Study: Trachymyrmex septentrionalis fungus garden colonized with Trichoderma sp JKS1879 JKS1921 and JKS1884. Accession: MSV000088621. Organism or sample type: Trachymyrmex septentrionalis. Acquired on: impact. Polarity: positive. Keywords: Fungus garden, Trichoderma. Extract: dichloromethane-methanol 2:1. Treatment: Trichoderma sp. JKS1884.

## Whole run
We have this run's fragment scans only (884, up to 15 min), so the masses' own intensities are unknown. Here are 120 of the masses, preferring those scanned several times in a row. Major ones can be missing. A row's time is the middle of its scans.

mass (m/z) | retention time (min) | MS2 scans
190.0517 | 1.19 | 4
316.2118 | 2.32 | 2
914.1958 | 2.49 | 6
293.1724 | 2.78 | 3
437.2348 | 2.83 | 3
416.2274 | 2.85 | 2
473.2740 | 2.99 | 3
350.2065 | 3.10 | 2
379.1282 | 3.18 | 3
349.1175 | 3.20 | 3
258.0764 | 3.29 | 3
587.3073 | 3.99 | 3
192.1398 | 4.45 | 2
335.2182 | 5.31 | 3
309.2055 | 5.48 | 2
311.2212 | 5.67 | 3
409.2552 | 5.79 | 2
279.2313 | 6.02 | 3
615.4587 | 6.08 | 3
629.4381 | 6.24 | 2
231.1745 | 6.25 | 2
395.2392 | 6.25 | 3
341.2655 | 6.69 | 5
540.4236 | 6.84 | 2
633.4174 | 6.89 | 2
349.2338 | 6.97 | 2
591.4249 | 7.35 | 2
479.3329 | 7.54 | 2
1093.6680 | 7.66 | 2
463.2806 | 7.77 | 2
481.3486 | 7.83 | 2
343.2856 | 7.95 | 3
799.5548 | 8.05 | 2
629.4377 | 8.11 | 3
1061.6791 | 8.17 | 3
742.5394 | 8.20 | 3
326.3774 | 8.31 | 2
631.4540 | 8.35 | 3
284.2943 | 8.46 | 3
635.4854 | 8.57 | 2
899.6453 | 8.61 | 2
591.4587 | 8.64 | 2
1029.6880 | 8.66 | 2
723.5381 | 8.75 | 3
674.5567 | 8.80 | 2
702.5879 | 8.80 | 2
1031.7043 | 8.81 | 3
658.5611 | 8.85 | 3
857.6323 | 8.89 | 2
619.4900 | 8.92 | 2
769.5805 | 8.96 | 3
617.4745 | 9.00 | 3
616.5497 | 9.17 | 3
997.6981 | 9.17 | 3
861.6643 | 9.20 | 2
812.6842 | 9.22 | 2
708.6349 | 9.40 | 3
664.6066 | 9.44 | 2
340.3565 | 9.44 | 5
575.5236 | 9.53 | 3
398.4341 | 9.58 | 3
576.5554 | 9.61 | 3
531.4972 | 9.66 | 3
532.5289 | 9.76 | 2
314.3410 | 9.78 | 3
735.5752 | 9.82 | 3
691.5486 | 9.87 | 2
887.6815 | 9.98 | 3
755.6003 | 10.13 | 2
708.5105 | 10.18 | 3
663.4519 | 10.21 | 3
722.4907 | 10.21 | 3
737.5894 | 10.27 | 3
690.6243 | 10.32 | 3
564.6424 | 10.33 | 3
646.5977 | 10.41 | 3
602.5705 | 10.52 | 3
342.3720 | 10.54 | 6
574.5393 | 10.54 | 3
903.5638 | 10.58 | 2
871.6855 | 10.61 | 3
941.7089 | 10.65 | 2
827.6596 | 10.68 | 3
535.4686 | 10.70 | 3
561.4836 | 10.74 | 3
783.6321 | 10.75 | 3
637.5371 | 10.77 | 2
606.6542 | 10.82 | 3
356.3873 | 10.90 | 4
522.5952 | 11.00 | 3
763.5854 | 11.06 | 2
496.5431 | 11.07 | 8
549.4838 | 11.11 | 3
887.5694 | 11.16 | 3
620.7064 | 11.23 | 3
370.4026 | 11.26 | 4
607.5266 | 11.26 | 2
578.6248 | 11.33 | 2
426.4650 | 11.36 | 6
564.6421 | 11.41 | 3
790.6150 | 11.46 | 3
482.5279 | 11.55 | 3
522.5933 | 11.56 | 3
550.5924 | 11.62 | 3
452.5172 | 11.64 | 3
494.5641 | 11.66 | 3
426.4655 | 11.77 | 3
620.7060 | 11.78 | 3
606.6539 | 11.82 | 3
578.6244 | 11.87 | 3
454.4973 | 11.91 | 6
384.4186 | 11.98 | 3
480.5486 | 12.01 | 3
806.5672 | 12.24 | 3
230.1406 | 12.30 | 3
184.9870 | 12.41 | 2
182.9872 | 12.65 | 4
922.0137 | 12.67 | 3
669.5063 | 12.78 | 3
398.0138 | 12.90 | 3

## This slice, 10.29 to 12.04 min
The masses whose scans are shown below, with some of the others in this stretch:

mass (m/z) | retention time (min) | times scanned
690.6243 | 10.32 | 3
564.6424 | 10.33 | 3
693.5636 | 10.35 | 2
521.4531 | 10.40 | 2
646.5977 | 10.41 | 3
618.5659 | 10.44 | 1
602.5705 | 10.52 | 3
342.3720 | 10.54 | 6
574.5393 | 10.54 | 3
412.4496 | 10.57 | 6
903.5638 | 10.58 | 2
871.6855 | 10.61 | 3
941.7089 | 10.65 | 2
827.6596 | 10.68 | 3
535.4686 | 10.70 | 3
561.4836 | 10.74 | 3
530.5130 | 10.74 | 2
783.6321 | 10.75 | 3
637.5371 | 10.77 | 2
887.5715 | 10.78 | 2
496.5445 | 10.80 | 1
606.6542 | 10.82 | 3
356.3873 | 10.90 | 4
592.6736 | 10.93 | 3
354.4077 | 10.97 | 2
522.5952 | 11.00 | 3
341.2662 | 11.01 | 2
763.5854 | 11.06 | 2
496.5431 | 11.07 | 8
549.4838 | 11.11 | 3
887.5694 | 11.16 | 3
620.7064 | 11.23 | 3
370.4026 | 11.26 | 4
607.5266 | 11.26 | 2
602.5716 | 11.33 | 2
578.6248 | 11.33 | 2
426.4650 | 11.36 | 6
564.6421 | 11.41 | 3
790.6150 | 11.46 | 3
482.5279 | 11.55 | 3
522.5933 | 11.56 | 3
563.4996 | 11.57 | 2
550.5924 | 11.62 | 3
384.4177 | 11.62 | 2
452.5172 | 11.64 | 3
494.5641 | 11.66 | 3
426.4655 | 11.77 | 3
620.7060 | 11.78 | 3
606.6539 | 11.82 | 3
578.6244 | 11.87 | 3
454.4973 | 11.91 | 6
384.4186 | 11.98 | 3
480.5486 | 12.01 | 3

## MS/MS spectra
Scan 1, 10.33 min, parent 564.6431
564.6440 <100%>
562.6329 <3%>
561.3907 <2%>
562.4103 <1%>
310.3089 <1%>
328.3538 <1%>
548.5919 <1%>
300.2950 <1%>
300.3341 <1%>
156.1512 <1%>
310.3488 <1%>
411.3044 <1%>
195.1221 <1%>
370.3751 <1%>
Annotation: Ion formula probably C39H82N+.

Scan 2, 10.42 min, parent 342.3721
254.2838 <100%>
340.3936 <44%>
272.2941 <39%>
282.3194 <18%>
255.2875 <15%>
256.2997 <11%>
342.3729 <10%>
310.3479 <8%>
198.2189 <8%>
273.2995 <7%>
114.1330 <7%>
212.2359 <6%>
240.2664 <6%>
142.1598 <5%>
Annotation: Ion formula probably C22H48NO+. This spectrum alone may not be enough to confirm it. Estimated probability 0.62.
Fragment ions: 342.3729 = C22H48NO+ (precursor) | 310.3479 = C21H44N+ (loss of CH4O) | 272.2941 = C17H38NO+ (loss of C5H10) | 256.2997 = C17H38N+ (loss of C5H10O) | 254.2838 = C17H36N+ (loss of C5H12O) | 142.1598 = C9H20N+

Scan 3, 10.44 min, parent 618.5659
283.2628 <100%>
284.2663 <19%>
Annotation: Formula candidates: C36H76NO6+ 0.36. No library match.

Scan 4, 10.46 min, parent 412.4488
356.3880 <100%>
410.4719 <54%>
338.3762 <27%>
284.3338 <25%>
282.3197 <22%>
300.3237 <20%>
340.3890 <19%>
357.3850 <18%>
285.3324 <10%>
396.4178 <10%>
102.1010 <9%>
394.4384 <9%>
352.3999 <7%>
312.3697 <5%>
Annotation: Ion formula probably C27H58NO+. This scan alone may not settle the call.

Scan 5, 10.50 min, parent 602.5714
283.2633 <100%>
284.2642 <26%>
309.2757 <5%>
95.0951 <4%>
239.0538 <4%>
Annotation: Ion formula probably C36H76NO5+. This scan alone may not settle the call. Estimated probability 0.73.
Fragment ions: 283.2633 = C18H35O2+
Possible structures for C36H72O5 [M+NH4]+ (probability): 2-[2-(2-tetradecoxyethoxy)ethoxy]ethyl hexadecanoate, CCCCCCCCCCCCCCCC(=O)OCCOCCOCCOCCCCCCCCCCCCCC: 0.31 | 9,10-dihydroxyoctadecyl 12-hydroxyoctadecanoate, CCCCCCCCC(O)C(O)CCCCCCCCOC(=O)CCCCCCCCCCC(O)CCCCCC: 0.09 | other: 0.60

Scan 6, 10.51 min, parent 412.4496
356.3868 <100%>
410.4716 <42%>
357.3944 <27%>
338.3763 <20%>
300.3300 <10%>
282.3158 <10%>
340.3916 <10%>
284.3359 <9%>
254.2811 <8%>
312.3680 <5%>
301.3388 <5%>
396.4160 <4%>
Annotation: Ion formula probably C27H58NO+. This scan alone may not settle the call.

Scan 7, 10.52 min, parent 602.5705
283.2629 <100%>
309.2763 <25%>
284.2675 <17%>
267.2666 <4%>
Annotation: Ion C36H76NO5+, likely [M+NH4]+ of C36H72O5; structure open. This scan alone may not settle the call. Estimated probability 0.71.
Fragment ions: 283.2629 = C18H35O2+
Possible structures for C36H72O5 [M+NH4]+ (probability): 2-[2-(2-tetradecoxyethoxy)ethoxy]ethyl hexadecanoate, CCCCCCCCCCCCCCCC(=O)OCCOCCOCCOCCCCCCCCCCCCCC: 0.35 | 9,10-dihydroxyoctadecyl 12-hydroxyoctadecanoate, CCCCCCCCC(O)C(O)CCCCCCCCOC(=O)CCCCCCCCCCC(O)CCCCCC: 0.11 | other: 0.54

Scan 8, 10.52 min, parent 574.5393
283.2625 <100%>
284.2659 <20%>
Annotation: [M+NH4]+ of C34H68O5; a weak lead is 2-[2-(2-dodecoxyethoxy)ethoxy]ethyl hexadecanoate, CCCCCCCCCCCCCCCC(=O)OCCOCCOCCOCCCCCCCCCCCC or something close to it. Estimated probability 0.52. Class: Fatty Acyls.
Fragment ions: 283.2625 = C18H35O2+

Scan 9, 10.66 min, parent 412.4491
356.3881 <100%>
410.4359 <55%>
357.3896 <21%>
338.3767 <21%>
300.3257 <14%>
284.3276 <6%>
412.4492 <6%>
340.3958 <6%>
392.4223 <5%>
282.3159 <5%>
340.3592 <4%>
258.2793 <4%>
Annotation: Ion formula probably C27H58NO+. Estimated probability 0.66.
Fragment ions: 412.4492 = C27H58NO+ (precursor) | 356.3881 = C23H50NO+ (loss of C4H8) | 340.3958 = C23H50N+ (loss of C4H8O) | 340.3592 = C22H46NO+ (loss of C5H12) | 300.3257 = C19H42NO+ | 282.3159 = C19H40N+ | 258.2793 = C16H36NO+

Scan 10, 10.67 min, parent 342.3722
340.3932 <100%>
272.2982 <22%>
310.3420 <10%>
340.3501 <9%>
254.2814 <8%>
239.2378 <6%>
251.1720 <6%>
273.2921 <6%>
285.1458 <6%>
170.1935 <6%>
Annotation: Ion formula probably C22H48NO+. This spectrum alone may not be enough to confirm it.

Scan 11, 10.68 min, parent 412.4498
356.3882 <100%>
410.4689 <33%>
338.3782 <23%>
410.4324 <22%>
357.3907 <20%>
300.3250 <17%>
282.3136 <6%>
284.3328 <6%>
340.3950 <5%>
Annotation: Ion formula probably C27H58NO+. This scan alone may not settle the call. Estimated probability 0.73.
Fragment ions: 356.3882 = C23H50NO+ (loss of C4H8) | 340.3950 = C23H50N+ (loss of C4H8O) | 338.3782 = C23H48N+ (loss of C4H10O) | 284.3328 = C19H42N+

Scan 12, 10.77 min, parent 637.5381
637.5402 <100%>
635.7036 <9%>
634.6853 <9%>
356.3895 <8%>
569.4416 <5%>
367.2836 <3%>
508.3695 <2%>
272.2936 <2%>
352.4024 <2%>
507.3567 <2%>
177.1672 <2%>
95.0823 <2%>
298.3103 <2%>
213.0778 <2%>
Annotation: Ion formula probably C39H73O6+.

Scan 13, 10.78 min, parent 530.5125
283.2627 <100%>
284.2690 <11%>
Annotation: Formula candidates: C32H68NO4+ 0.48. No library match.

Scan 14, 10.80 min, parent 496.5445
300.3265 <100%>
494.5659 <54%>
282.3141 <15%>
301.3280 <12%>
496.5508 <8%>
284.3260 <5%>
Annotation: Ion formula probably C33H70NO+. This scan alone may not settle the call. Estimated probability 0.83.
Fragment ions: 496.5508 = C33H70NO+ (precursor) | 300.3265 = C19H42NO+

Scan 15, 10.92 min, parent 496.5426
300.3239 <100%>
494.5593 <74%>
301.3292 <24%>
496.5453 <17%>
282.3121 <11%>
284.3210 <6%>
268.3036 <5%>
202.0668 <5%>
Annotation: Ion formula probably C33H70NO+. This scan alone may not settle the call.

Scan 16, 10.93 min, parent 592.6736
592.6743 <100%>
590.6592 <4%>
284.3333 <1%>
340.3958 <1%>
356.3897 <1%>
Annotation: Composition C41H86N+; not identified further.

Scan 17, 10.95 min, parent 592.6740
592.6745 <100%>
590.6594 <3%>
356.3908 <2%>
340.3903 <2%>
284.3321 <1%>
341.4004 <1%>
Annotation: Composition C41H86N+; not identified further. This scan alone may not settle the call.

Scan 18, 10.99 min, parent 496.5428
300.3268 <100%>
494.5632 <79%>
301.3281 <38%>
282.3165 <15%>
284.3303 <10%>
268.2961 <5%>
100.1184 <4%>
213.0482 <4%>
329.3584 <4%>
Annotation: Ion formula probably C33H70NO+. This scan alone may not settle the call.

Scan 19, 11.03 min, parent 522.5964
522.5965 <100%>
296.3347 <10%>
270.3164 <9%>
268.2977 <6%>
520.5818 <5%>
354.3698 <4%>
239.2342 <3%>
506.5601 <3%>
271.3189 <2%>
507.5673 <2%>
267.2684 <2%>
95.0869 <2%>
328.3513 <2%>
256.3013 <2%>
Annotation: Composition C36H76N+; not identified further.

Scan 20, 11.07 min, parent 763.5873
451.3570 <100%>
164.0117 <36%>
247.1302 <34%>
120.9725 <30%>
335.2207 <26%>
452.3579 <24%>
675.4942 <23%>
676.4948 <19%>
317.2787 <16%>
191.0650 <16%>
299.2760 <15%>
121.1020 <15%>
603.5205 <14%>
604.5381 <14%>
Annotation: Low-mass fragments fit 121.1020 C9H13+. No formula scored well. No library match.

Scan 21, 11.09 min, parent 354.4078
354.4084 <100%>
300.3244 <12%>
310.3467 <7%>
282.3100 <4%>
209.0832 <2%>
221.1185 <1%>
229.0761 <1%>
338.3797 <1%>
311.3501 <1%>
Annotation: Composition C24H52N+; not identified further.

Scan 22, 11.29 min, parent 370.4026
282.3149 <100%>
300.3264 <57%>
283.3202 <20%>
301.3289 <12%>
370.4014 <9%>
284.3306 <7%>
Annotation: Composition C24H52NO+; not identified further. Estimated probability 0.99.
Fragment ions: 300.3264 = C19H42NO+ (loss of C5H10) | 284.3306 = C19H42N+ (loss of C5H10O) | 282.3149 = C19H40N+ (loss of C5H12O)

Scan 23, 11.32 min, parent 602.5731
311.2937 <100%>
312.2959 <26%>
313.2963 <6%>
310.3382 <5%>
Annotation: Formula candidates: C36H76NO5+ 0.30. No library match.

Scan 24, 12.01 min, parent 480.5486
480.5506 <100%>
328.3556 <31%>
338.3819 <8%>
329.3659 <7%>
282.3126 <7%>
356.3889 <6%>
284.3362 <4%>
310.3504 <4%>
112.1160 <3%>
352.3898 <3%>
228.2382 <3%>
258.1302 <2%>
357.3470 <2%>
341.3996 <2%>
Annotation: Ion formula probably C33H70N+. This scan alone may not settle the call.

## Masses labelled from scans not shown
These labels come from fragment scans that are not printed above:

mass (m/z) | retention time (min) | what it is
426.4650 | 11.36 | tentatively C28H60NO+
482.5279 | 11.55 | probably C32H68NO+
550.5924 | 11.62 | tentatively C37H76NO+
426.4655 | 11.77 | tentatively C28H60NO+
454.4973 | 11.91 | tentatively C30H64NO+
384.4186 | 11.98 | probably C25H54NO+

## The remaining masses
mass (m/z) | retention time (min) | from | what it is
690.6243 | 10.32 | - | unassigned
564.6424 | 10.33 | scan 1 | tentatively C39H82N+
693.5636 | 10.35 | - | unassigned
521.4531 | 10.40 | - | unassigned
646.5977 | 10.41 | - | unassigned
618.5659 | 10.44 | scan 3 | unassigned
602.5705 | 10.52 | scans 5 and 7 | probably C36H72O5 [M+NH4]+
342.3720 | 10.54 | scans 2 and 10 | tentatively C22H48NO+
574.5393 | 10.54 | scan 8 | tentatively 2-[2-(2-dodecoxyethoxy)ethoxy]ethyl hexadecanoate or an isomer, C34H68O5 [M+NH4]+, usually a lab contaminant
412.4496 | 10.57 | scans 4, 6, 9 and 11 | tentatively C27H58NO+
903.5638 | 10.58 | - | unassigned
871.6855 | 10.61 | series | probably a PEG-type polymer or detergent, in a series 44.026 Da apart in neutral mass
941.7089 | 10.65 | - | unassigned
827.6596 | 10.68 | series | probably a PEG-type polymer or detergent, in a series 44.026 Da apart in neutral mass
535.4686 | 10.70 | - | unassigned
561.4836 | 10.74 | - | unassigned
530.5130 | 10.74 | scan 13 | unassigned
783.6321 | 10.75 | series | probably a PEG-type polymer or detergent, in a series 44.026 Da apart in neutral mass
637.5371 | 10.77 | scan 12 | tentatively C39H73O6+
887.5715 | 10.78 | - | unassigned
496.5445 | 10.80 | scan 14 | tentatively C33H70NO+
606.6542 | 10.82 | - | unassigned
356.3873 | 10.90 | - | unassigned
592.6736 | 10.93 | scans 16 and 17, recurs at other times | probably C41H86N+ (perhaps background, or a peak's tail)
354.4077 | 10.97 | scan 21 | probably C24H52N+
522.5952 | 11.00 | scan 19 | probably C36H76N+
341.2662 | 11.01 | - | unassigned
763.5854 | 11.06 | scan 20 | unassigned
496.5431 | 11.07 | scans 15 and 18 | tentatively C33H70NO+
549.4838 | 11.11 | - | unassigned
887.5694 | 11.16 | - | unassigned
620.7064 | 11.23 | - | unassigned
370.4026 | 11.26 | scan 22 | C24H52NO+
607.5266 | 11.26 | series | probably a PEG-type polymer or detergent, in a series 44.026 Da apart in neutral mass
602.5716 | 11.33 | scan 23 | unassigned
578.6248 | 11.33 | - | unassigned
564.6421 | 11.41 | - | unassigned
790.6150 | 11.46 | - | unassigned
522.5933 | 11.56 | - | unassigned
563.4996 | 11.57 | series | probably a PEG-type polymer or detergent, in a series 44.026 Da apart in neutral mass
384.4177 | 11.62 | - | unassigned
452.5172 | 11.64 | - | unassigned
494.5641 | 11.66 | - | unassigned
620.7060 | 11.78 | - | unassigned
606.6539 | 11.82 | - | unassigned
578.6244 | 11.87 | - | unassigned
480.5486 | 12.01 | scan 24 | tentatively C33H70N+